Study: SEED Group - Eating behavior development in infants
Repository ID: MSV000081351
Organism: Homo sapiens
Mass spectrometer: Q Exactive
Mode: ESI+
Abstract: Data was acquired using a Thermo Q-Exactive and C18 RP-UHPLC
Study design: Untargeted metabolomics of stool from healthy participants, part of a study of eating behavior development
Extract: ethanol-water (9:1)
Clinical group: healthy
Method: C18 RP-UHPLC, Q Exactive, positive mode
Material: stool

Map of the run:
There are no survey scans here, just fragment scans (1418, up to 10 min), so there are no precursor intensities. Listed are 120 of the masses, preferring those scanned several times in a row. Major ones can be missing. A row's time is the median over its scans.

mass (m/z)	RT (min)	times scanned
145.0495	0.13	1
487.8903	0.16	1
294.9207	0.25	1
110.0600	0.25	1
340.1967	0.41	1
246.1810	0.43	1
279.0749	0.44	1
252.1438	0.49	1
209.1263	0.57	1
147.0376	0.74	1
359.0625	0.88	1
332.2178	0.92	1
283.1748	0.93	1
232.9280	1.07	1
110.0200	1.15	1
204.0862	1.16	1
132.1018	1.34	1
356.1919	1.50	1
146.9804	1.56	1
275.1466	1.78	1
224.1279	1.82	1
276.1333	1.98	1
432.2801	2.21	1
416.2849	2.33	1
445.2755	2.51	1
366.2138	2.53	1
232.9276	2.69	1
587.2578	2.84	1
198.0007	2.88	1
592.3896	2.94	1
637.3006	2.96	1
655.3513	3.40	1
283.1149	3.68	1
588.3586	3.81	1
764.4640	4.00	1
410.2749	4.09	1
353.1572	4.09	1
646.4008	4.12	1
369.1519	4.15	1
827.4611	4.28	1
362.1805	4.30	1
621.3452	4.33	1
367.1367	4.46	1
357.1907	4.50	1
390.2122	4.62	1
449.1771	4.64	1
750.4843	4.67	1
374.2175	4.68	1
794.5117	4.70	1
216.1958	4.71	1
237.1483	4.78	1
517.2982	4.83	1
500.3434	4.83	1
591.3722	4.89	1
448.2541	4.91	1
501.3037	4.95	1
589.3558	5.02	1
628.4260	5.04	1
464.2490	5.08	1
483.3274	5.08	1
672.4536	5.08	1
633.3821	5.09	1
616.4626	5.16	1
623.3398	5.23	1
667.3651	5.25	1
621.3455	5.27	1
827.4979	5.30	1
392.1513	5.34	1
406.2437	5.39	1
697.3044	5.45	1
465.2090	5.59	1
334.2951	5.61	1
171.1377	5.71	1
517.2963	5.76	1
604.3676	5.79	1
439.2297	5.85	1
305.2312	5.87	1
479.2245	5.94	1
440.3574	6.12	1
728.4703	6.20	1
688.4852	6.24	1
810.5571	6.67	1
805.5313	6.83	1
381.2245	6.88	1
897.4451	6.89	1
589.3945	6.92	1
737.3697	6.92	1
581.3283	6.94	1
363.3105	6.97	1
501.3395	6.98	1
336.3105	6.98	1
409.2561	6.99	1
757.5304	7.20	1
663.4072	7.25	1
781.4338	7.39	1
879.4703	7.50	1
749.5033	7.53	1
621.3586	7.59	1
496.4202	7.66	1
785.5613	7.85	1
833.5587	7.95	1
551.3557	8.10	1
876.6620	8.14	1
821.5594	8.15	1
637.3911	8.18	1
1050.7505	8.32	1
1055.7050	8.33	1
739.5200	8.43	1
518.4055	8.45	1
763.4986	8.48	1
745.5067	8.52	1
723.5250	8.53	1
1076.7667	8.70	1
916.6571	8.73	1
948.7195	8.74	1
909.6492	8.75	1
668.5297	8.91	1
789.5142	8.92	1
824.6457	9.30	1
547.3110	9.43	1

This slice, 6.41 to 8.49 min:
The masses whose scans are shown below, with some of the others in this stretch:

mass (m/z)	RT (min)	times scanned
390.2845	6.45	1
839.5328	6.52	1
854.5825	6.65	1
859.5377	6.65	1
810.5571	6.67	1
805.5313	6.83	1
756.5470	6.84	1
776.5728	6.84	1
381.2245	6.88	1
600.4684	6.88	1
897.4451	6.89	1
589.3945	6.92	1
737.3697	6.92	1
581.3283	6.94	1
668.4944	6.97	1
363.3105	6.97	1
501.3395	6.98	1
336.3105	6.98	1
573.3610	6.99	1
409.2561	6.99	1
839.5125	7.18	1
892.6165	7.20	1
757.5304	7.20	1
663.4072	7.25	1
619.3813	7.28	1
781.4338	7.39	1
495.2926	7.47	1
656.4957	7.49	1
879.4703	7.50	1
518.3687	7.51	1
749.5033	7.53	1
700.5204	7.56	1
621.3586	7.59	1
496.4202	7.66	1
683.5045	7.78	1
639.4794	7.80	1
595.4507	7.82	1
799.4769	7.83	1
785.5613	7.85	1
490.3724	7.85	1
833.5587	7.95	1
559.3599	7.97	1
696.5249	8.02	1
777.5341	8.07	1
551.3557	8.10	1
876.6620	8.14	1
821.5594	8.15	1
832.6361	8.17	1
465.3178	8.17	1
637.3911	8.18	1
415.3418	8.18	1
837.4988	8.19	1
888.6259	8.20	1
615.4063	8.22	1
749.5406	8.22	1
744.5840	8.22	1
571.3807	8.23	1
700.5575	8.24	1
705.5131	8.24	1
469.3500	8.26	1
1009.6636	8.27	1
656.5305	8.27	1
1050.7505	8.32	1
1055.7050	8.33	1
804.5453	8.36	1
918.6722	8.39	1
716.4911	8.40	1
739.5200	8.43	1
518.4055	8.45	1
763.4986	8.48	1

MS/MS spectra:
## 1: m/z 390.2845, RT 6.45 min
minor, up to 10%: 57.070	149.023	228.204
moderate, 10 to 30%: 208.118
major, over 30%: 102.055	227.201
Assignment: Ion formula probably C20H40NO6+. The call may need more than this one scan.
Annotated peaks:
- 208.118 C8H18NO5+
- 227.201 C14H27O2+

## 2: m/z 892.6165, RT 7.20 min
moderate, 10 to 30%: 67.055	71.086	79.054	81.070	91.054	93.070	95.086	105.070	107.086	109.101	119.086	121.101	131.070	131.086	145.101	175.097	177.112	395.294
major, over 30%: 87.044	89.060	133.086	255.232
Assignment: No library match. No confident formula. Fragments with one fitting formula: 145.101 C11H13+, 131.086 C10H11+, 121.101 C9H13+, 119.086 C9H11+, 109.101 C8H13+, 107.086 C8H11+, 105.070 C8H9+, 95.086 C7H11+, 93.070 C7H9+, 91.054 C7H7+, 89.060 C4H9O2+, 87.044 C4H7O2+, 81.070 C6H9+, 79.054 C6H7+, 71.086 C5H11+, 67.055 C5H7+. Commonly read as 91.054 (benzyl or tropylium), 89.060 (polyethylene glycol unit), though other structures fit.

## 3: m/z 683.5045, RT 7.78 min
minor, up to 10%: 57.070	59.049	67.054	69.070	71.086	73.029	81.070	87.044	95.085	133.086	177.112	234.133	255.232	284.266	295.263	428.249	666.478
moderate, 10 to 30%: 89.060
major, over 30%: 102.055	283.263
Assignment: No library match. Candidate ion formulas, none certain: C34H71N2O11+ 0.14. Fragments with one fitting formula: 102.055 C4H8NO2+, 89.060 C4H9O2+, 87.044 C4H7O2+, 73.029 C3H5O2+. Commonly read as 89.060 (polyethylene glycol unit), though other structures fit.

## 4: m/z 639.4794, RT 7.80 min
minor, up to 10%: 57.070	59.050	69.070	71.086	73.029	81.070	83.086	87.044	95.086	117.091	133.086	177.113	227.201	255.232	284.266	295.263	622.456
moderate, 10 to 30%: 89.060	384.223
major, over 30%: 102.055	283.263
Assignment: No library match. Candidate ion formulas, none certain: C32H67N2O10+ 0.17. Fragments with one fitting formula: 102.055 C4H8NO2+, 89.060 C4H9O2+, 87.044 C4H7O2+, 59.050 C3H7O+. Commonly read as 89.060 (polyethylene glycol unit), though other structures fit.

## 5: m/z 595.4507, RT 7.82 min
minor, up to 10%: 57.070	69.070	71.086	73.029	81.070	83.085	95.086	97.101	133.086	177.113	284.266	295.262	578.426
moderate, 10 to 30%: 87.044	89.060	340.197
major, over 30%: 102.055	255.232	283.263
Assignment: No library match. Candidate ion formulas, none certain: C30H63N2O9+ 0.12. Fragments with one fitting formula: 102.055 C4H8NO2+, 89.060 C4H9O2+, 87.044 C4H7O2+. Commonly read as 89.060 (polyethylene glycol unit), though other structures fit.

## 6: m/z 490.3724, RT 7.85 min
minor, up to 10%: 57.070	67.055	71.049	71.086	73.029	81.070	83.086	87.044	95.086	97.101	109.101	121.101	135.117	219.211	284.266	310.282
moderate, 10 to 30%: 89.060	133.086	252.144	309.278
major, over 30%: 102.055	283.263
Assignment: Ion formula probably C26H52NO7+. This scan alone may not settle the call.
Annotated peaks:
- 57.070 C4H9+
- 67.055 C5H7+
- 71.049 C4H7O+
- 71.086 C5H11+
- 73.029 C3H5O2+
- 81.070 C6H9+
- 95.086 C7H11+
- 109.101 C8H13+
- 121.101 C9H13+
- 135.117 C10H15+
- 219.211 C16H27+
- 252.144 C10H22NO6+
- 283.263 C18H35O2+
- 309.278 C20H37O2+

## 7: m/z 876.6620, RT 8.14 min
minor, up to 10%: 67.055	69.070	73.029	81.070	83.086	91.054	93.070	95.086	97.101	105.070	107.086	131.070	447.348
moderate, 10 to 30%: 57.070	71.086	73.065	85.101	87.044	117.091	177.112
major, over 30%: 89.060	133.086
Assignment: Tentatively CCCCCCCCCCCCCCCCOCCOCCOCCOCCOCCOCCOCCOCCOCCOCCOCCOCCOCCOCCO or a related isomer (C44H90O15, [M+NH4]+). Likely class: Organooxygen compounds.
Annotated peaks:
- 57.070 C4H9+
- 67.055 C5H7+
- 69.070 C5H9+
- 71.086 C5H11+
- 73.029 C3H5O2+
- 73.065 C4H9O+
- 81.070 C6H9+
- 83.086 C6H11+
- 85.101 C6H13+
- 87.044 C4H7O2+
- 89.060 C4H9O2+
- 95.086 C7H11+
- 97.101 C7H13+
- 105.070 C8H9+
- 117.091 C6H13O2+
- 131.070 C6H11O3+
- 177.112 C8H17O4+
- 447.348 C28H47O4+

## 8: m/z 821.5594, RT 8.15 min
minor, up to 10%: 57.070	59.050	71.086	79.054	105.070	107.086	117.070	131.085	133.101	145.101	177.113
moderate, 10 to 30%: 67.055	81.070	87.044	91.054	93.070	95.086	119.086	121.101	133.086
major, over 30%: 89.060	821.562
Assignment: Likely formula C41H82O14 ([M+Na]+, ion C41H82NaO14+). This ion alone may not settle the call.
Annotated peaks:
- 57.070 C4H9+
- 59.050 C3H7O+
- 67.055 C5H7+
- 71.086 C5H11+
- 79.054 C6H7+
- 81.070 C6H9+
- 87.044 C4H7O2+
- 89.060 C4H9O2+
- 91.054 C7H7+
- 93.070 C7H9+
- 95.086 C7H11+
- 105.070 C8H9+
- 107.086 C8H11+
- 117.070 C9H9+
- 119.086 C9H11+
- 121.101 C9H13+
- 131.085 C10H11+
- 145.101 C11H13+
- 177.113 C8H17O4+
- 821.562 precursor

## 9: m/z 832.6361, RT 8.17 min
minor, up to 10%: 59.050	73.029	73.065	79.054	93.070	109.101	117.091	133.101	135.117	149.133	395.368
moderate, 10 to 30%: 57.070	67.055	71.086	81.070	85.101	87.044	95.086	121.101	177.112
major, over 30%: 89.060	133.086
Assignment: Ion formula probably C42H90NO14+. This scan alone may not settle the call.
Candidates for C42H86O14 [M+NH4]+, with the chance of each:
- 0.30 CCCCCCCCCCCCCCCCOCCOCCOCCOCCOCCOCCOCCOCCOCCOCCOCCOCCOCCO
- 0.70 not listed
Annotated peaks:
- 57.070 C4H9+
- 59.050 C3H7O+
- 67.055 C5H7+
- 71.086 C5H11+
- 73.029 C3H5O2+
- 73.065 C4H9O+
- 79.054 C6H7+
- 81.070 C6H9+
- 85.101 C6H13+
- 87.044 C4H7O2+
- 89.060 C4H9O2+
- 93.070 C7H9+
- 95.086 C7H11+
- 109.101 C8H13+
- 117.091 C6H13O2+
- 121.101 C9H13+
- 135.117 C10H15+
- 149.133 C11H17+
- 177.112 C8H17O4+
- 395.368 C29H47+

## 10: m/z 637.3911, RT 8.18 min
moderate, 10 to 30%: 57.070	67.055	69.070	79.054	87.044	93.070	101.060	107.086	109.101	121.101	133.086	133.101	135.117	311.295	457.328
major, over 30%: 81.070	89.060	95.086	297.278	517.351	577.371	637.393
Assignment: Ion formula probably C33H58NaO10+.
Annotated peaks:
- 57.070 C4H9+
- 67.055 C5H7+
- 69.070 C5H9+
- 79.054 C6H7+
- 81.070 C6H9+
- 87.044 C4H7O2+
- 89.060 C4H9O2+
- 93.070 C7H9+
- 95.086 C7H11+
- 101.060 C5H9O2+
- 107.086 C8H11+
- 109.101 C8H13+
- 121.101 C9H13+
- 135.117 C10H15+
- 297.278 C19H37O2+
- 311.295 C20H39O2+
- 457.328 C27H46NaO4+
- 577.371 C31H54NaO8+
- 637.393 precursor

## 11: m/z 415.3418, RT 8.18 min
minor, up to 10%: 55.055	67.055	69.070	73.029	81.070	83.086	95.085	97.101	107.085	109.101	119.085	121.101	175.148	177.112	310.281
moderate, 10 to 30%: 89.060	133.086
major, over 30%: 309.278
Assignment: Tentatively 2-[2-(2-hydroxyethoxy)ethoxy]ethyl (Z)-octadec-9-enoate, CCCCCCCCC=CCCCCCCCC(=O)OCCOCCOCCO or a related isomer (C24H46O5, [M+H]+). Likely class: Fatty Acyls.
Annotated peaks:
- 69.070 C5H9+
- 81.070 C6H9+
- 83.086 C6H11+
- 95.085 C7H11+
- 97.101 C7H13+
- 309.278 C20H37O2+

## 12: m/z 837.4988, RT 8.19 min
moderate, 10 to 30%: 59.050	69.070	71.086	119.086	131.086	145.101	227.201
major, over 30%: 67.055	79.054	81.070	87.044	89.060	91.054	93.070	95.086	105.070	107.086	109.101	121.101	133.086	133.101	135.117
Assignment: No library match. No confident formula. Fragments with one fitting formula: 145.101 C11H13+, 135.117 C10H15+, 131.086 C10H11+, 121.101 C9H13+, 119.086 C9H11+, 109.101 C8H13+, 107.086 C8H11+, 105.070 C8H9+, 95.086 C7H11+, 93.070 C7H9+, 91.054 C7H7+, 89.060 C4H9O2+, 87.044 C4H7O2+, 81.070 C6H9+, 79.054 C6H7+, 71.086 C5H11+, 69.070 C5H9+, 67.055 C5H7+, 59.050 C3H7O+. Commonly read as 91.054 (benzyl or tropylium), 89.060 (polyethylene glycol unit), though other structures fit.

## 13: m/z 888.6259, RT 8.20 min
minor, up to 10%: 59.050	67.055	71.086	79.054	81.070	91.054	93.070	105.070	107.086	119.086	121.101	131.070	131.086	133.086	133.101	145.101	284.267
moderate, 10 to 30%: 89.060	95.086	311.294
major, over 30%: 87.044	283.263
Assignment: Tentatively CCCCCCCCCCCCCCCCCC(=O)OCCOCCOCCOCCOCCOCCOCCOCCOCCOCCOCCOCCOCC(=O)O or a related isomer (C44H86O16, [M+NH4]+). This scan alone may not settle the call.
Annotated peaks:
- 59.050 C3H7O+
- 67.055 C5H7+
- 71.086 C5H11+
- 79.054 C6H7+
- 81.070 C6H9+
- 87.044 C4H7O2+
- 89.060 C4H9O2+
- 91.054 C7H7+
- 93.070 C7H9+
- 95.086 C7H11+
- 121.101 C9H13+
- 131.070 C6H11O3+
- 131.086 C10H11+
- 145.101 C11H13+
- 283.263 C18H35O2+
- 311.294 C20H39O2+

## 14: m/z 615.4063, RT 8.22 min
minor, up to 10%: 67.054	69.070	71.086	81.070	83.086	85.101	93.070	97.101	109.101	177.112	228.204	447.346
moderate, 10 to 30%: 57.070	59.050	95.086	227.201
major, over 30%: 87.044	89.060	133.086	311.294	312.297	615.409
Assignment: Ion formula probably C31H60NaO10+.
Annotated peaks:
- 57.070 C4H9+
- 59.050 C3H7O+
- 67.054 C5H7+
- 69.070 C5H9+
- 71.086 C5H11+
- 81.070 C6H9+
- 83.086 C6H11+
- 85.101 C6H13+
- 87.044 C4H7O2+
- 89.060 C4H9O2+
- 93.070 C7H9+
- 95.086 C7H11+
- 97.101 C7H13+
- 109.101 C8H13+
- 177.112 C8H17O4+
- 227.201 C14H27O2+
- 311.294 C20H39O2+
- 615.409 precursor

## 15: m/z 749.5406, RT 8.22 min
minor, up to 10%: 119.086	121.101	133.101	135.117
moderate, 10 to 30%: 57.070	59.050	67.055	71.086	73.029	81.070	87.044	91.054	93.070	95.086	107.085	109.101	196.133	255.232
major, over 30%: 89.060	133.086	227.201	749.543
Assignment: Tentatively CCCCCCCCCCCCCCCCOCCOCCOCCOCCOCCOCCOCCOCCOCCOCCOCCO or a related isomer (C38H78O12, [M+Na]+). Likely class: Organooxygen compounds. This ion alone may not settle the call.
Annotated peaks:
- 57.070 C4H9+
- 59.050 C3H7O+
- 67.055 C5H7+
- 71.086 C5H11+
- 73.029 C3H5O2+
- 81.070 C6H9+
- 87.044 C4H7O2+
- 89.060 C4H9O2+
- 91.054 C7H7+
- 93.070 C7H9+
- 95.086 C7H11+
- 107.085 C8H11+
- 109.101 C8H13+
- 119.086 C9H11+
- 121.101 C9H13+
- 135.117 C10H15+
- 227.201 C14H27O2+
- 255.232 C16H31O2+
- 749.543 precursor

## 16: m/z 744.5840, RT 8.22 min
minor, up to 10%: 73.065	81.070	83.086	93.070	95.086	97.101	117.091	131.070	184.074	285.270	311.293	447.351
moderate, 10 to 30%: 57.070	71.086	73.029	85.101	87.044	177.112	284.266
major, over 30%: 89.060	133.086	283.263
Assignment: Comes out with scan 15, and together they fit one molecule, C38H78O12, as [M+Na]+ there and [M+NH4]+ here. Likely CCCCCCCCCCCCCCCCOCCOCCOCCOCCOCCOCCOCCOCCOCCOCCOCCO or a close isomer (C38H78O12, [M+NH4]+).
Annotated peaks:
- 57.070 C4H9+
- 71.086 C5H11+
- 73.029 C3H5O2+
- 73.065 C4H9O+
- 81.070 C6H9+
- 83.086 C6H11+
- 85.101 C6H13+
- 87.044 C4H7O2+
- 89.060 C4H9O2+
- 93.070 C7H9+
- 95.086 C7H11+
- 97.101 C7H13+
- 117.091 C6H13O2+
- 131.070 C6H11O3+
- 177.112 C8H17O4+
- 283.263 C18H35O2+
- 311.293 C20H39O2+

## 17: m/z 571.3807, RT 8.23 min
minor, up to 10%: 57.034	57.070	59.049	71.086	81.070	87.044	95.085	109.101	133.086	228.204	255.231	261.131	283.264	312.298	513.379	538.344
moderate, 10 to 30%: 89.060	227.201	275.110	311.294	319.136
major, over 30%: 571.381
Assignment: Ion formula probably C29H56NaO9+.
Annotated peaks:
- 57.034 C3H5O+
- 57.070 C4H9+
- 59.049 C3H7O+
- 71.086 C5H11+
- 81.070 C6H9+
- 87.044 C4H7O2+
- 89.060 C4H9O2+
- 95.085 C7H11+
- 109.101 C8H13+
- 227.201 C14H27O2+
- 255.231 C16H31O2+
- 261.131 C10H22NaO6+
- 275.110 C10H20NaO7+
- 283.264 C18H35O2+
- 311.294 C20H39O2+
- 319.136 C12H24NaO8+
- 571.381 precursor

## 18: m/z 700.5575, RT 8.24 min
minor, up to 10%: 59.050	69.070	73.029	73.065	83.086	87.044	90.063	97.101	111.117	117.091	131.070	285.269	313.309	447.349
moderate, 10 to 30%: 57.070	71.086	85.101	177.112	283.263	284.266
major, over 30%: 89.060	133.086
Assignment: Likely formula C36H74O11 ([M+NH4]+, ion C36H78NO11+). Likely class: Organooxygen compounds.
Candidates for C36H74O11 [M+NH4]+, with the chance of each:
- 0.51 CCCCCCCCCCCCCCCCOCCOCCOCCOCCOCCOCCOCCOCCOCCOCCO
- 0.49 not listed
Annotated peaks:
- 57.070 C4H9+
- 69.070 C5H9+
- 71.086 C5H11+
- 73.029 C3H5O2+
- 73.065 C4H9O+
- 83.086 C6H11+
- 85.101 C6H13+
- 87.044 C4H7O2+
- 89.060 C4H9O2+
- 97.101 C7H13+
- 117.091 C6H13O2+
- 177.112 C8H17O4+
- 283.263 C18H35O2+

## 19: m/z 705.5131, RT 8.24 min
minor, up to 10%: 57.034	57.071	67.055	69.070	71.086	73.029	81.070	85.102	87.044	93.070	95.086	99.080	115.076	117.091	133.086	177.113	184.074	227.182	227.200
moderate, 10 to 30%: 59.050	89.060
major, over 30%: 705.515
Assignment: Elutes with scan 18, and the two masses fit one molecule, C36H74O11, as [M+NH4]+ there and [M+Na]+ here. The ion is then C36H74NaO11+.
Annotated peaks:
- 57.034 C3H5O+
- 57.071 C4H9+
- 59.050 C3H7O+
- 67.055 C5H7+
- 69.070 C5H9+
- 71.086 C5H11+
- 73.029 C3H5O2+
- 81.070 C6H9+
- 85.102 C6H13+
- 87.044 C4H7O2+
- 89.060 C4H9O2+
- 93.070 C7H9+
- 95.086 C7H11+
- 99.080 C6H11O+
- 115.076 C6H11O2+
- 117.091 C6H13O2+
- 177.113 C8H17O4+
- 227.200 C14H27O2+
- 705.515 precursor

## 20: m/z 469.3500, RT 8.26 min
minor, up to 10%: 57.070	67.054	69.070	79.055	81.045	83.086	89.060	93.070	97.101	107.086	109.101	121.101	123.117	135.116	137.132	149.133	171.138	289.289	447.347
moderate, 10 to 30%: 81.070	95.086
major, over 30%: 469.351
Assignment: Ion formula probably C27H49O6+.
Annotated peaks:
- 57.070 C4H9+
- 67.054 C5H7+
- 69.070 C5H9+
- 79.055 C6H7+
- 81.070 C6H9+
- 83.086 C6H11+
- 93.070 C7H9+
- 95.086 C7H11+
- 97.101 C7H13+
- 107.086 C8H11+
- 109.101 C8H13+
- 121.101 C9H13+
- 123.117 C9H15+
- 135.116 C10H15+
- 137.132 C10H17+
- 149.133 C11H17+
- 171.138 C10H19O2+
- 289.289 C21H37+
- 469.351 precursor

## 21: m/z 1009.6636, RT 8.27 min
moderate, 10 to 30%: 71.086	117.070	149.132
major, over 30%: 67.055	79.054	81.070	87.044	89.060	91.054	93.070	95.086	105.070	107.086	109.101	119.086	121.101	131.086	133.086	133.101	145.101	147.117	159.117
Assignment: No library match. No confident formula. Fragments with one fitting formula: 159.117 C12H15+, 149.132 C11H17+, 147.117 C11H15+, 145.101 C11H13+, 131.086 C10H11+, 121.101 C9H13+, 119.086 C9H11+, 117.070 C9H9+, 109.101 C8H13+, 107.086 C8H11+, 105.070 C8H9+, 95.086 C7H11+, 93.070 C7H9+, 91.054 C7H7+, 89.060 C4H9O2+, 87.044 C4H7O2+, 81.070 C6H9+, 79.054 C6H7+, 71.086 C5H11+, 67.055 C5H7+. Commonly read as 91.054 (benzyl or tropylium), 89.060 (polyethylene glycol unit), though other structures fit.

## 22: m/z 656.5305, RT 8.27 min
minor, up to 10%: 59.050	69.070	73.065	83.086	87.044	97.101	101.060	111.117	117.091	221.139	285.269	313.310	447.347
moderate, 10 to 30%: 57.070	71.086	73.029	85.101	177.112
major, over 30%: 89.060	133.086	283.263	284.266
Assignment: Tentatively CCCCCCCCCCCCCCCCOCCOCCOCCOCCOCCOCCOCCOCCOCCO or a related isomer (C34H70O10, [M+NH4]+). Likely class: Organooxygen compounds.
Candidates for C34H70O10 [M+NH4]+, with the chance of each:
- 0.36 CCCCCCCCCCCCCCCCOCCOCCOCCOCCOCCOCCOCCOCCOCCO
- 0.64 not listed
Annotated peaks:
- 57.070 C4H9+
- 59.050 C3H7O+
- 71.086 C5H11+
- 73.029 C3H5O2+
- 73.065 C4H9O+
- 83.086 C6H11+
- 85.101 C6H13+
- 87.044 C4H7O2+
- 97.101 C7H13+
- 101.060 C5H9O2+
- 117.091 C6H13O2+
- 283.263 C18H35O2+

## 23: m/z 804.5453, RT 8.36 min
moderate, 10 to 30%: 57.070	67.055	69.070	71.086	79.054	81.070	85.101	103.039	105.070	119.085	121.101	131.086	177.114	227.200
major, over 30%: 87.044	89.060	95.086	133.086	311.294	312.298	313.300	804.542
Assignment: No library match. No confident formula. Fragments with one fitting formula: 131.086 C10H11+, 121.101 C9H13+, 119.085 C9H11+, 105.070 C8H9+, 103.039 C4H7O3+, 95.086 C7H11+, 89.060 C4H9O2+, 87.044 C4H7O2+, 85.101 C6H13+, 81.070 C6H9+, 79.054 C6H7+, 71.086 C5H11+, 69.070 C5H9+, 67.055 C5H7+, 57.070 C4H9+. Commonly read as 89.060 (polyethylene glycol unit), though other structures fit.

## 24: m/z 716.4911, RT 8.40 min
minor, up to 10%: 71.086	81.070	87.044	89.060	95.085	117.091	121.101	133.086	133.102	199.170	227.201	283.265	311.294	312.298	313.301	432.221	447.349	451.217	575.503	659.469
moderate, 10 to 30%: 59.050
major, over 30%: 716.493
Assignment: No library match. No confident formula. Fragments with one fitting formula: 121.101 C9H13+, 95.085 C7H11+, 89.060 C4H9O2+, 87.044 C4H7O2+, 81.070 C6H9+, 71.086 C5H11+, 59.050 C3H7O+. Commonly read as 89.060 (polyethylene glycol unit), though other structures fit.

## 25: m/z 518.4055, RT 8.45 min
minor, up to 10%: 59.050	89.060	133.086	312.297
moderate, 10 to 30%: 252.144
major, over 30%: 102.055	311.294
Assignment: Ion formula probably C28H56NO7+. The call may need more than this one scan.
Annotated peaks:
- 59.050 C3H7O+
- 252.144 C10H22NO6+
- 311.294 C20H39O2+

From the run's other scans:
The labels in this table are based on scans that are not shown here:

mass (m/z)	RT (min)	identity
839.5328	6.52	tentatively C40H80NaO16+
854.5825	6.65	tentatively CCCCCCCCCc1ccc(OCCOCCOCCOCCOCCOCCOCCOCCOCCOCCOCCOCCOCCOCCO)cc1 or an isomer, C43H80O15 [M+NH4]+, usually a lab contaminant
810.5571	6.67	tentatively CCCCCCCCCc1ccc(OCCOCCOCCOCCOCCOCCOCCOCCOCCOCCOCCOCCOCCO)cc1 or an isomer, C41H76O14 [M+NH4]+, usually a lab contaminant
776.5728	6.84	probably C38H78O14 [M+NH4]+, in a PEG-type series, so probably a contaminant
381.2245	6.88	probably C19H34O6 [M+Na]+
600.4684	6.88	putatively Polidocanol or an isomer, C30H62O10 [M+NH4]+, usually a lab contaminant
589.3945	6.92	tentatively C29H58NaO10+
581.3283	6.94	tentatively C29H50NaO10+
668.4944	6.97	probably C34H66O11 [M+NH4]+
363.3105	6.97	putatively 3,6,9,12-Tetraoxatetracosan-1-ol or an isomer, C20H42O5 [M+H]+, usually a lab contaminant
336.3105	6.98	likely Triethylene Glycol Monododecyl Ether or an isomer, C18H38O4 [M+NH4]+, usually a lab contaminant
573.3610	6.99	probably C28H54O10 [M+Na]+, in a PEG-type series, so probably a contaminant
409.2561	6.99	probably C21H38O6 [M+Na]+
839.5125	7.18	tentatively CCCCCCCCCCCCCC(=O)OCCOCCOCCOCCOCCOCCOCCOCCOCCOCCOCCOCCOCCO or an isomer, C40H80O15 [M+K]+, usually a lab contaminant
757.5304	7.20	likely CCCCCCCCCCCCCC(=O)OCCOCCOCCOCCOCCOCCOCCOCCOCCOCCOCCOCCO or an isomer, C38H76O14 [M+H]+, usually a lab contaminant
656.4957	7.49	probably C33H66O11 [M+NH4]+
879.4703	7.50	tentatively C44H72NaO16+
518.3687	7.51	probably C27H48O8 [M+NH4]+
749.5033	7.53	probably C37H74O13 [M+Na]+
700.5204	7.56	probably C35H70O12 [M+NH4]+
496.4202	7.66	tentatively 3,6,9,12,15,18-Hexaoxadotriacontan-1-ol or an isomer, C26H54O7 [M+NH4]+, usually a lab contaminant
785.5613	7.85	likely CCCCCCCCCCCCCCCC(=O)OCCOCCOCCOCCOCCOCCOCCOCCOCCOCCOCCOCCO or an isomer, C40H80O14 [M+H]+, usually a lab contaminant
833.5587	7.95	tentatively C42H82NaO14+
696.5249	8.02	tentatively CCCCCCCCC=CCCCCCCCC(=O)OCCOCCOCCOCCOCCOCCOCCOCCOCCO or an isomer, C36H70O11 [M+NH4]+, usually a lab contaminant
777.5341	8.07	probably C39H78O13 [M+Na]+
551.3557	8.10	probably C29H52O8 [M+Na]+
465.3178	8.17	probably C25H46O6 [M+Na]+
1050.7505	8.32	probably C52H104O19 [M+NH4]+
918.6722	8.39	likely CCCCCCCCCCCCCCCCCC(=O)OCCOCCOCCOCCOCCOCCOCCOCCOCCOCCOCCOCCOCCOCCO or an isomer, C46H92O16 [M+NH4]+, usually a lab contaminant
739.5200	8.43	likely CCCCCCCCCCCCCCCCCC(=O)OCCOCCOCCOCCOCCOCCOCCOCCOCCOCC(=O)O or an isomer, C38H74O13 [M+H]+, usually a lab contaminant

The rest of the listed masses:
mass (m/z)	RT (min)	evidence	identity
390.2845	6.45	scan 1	tentatively C20H40NO6+
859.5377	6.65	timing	probably [M+Na]+ of the molecule that gives 854.5825 (C43H80O15), usually a lab contaminant
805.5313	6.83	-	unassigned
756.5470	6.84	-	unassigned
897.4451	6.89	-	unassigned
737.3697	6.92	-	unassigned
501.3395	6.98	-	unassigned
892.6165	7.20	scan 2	unassigned
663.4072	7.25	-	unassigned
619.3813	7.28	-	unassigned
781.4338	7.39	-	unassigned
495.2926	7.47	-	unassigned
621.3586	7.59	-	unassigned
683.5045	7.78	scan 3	unassigned
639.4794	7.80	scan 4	unassigned
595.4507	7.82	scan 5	unassigned
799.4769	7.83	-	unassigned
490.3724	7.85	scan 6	tentatively C26H52NO7+
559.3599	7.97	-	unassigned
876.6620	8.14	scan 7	tentatively CCCCCCCCCCCCCCCCOCCOCCOCCOCCOCCOCCOCCOCCOCCOCCOCCOCCOCCOCCO or an isomer, C44H90O15 [M+NH4]+, usually a lab contaminant
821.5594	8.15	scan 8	probably C41H82O14 [M+Na]+
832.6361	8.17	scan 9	tentatively C42H90NO14+
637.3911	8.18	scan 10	tentatively C33H58NaO10+
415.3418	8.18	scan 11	tentatively 2-[2-(2-hydroxyethoxy)ethoxy]ethyl (Z)-octadec-9-enoate or an isomer, C24H46O5 [M+H]+, usually a lab contaminant
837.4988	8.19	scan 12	unassigned
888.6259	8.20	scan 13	tentatively CCCCCCCCCCCCCCCCCC(=O)OCCOCCOCCOCCOCCOCCOCCOCCOCCOCCOCCOCCOCC(=O)O or an isomer, C44H86O16 [M+NH4]+, usually a lab contaminant
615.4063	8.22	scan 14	tentatively C31H60NaO10+
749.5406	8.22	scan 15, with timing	probably [M+Na]+ of the molecule that gives 744.5840 (C38H78O12), usually a lab contaminant
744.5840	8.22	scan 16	likely CCCCCCCCCCCCCCCCOCCOCCOCCOCCOCCOCCOCCOCCOCCOCCOCCO or an isomer, C38H78O12 [M+NH4]+, usually a lab contaminant
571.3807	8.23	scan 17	tentatively C29H56NaO9+
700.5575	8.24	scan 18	probably C36H74O11 [M+NH4]+
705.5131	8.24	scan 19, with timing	probably [M+Na]+ of the molecule that gives 700.5575 (C36H74O11)
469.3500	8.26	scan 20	tentatively C27H49O6+
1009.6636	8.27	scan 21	unassigned
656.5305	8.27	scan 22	tentatively CCCCCCCCCCCCCCCCOCCOCCOCCOCCOCCOCCOCCOCCOCCO or an isomer, C34H70O10 [M+NH4]+, usually a lab contaminant
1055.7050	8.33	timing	probably [M+Na]+ of the molecule that gives 1050.7505 (C52H104O19)
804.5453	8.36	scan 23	unassigned
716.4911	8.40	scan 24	unassigned
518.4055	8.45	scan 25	tentatively C28H56NO7+
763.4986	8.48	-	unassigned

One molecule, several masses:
- At 6.65 min, 2 masses probably come from one molecule, tentatively CCCCCCCCCc1ccc(OCCOCCOCCOCCOCCOCCOCCOCCOCCOCCOCCOCCOCCOCCO)cc1 or an isomer (C43H80O15), usually a lab contaminant: 854.5825 [M+NH4]+ and 859.5377 [M+Na]+.
- At 8.22 min, 2 masses probably come from one molecule, likely CCCCCCCCCCCCCCCCOCCOCCOCCOCCOCCOCCOCCOCCOCCOCCOCCO or an isomer (C38H78O12), usually a lab contaminant: 744.5840 [M+NH4]+ and 749.5406 [M+Na]+.
- At 8.24 min, 2 masses probably come from one molecule, C36H74O11: 700.5575 [M+NH4]+ and 705.5131 [M+Na]+.
- At 8.32 min, 2 masses probably come from one molecule, C52H104O19: 1050.7505 [M+NH4]+ and 1055.7050 [M+Na]+.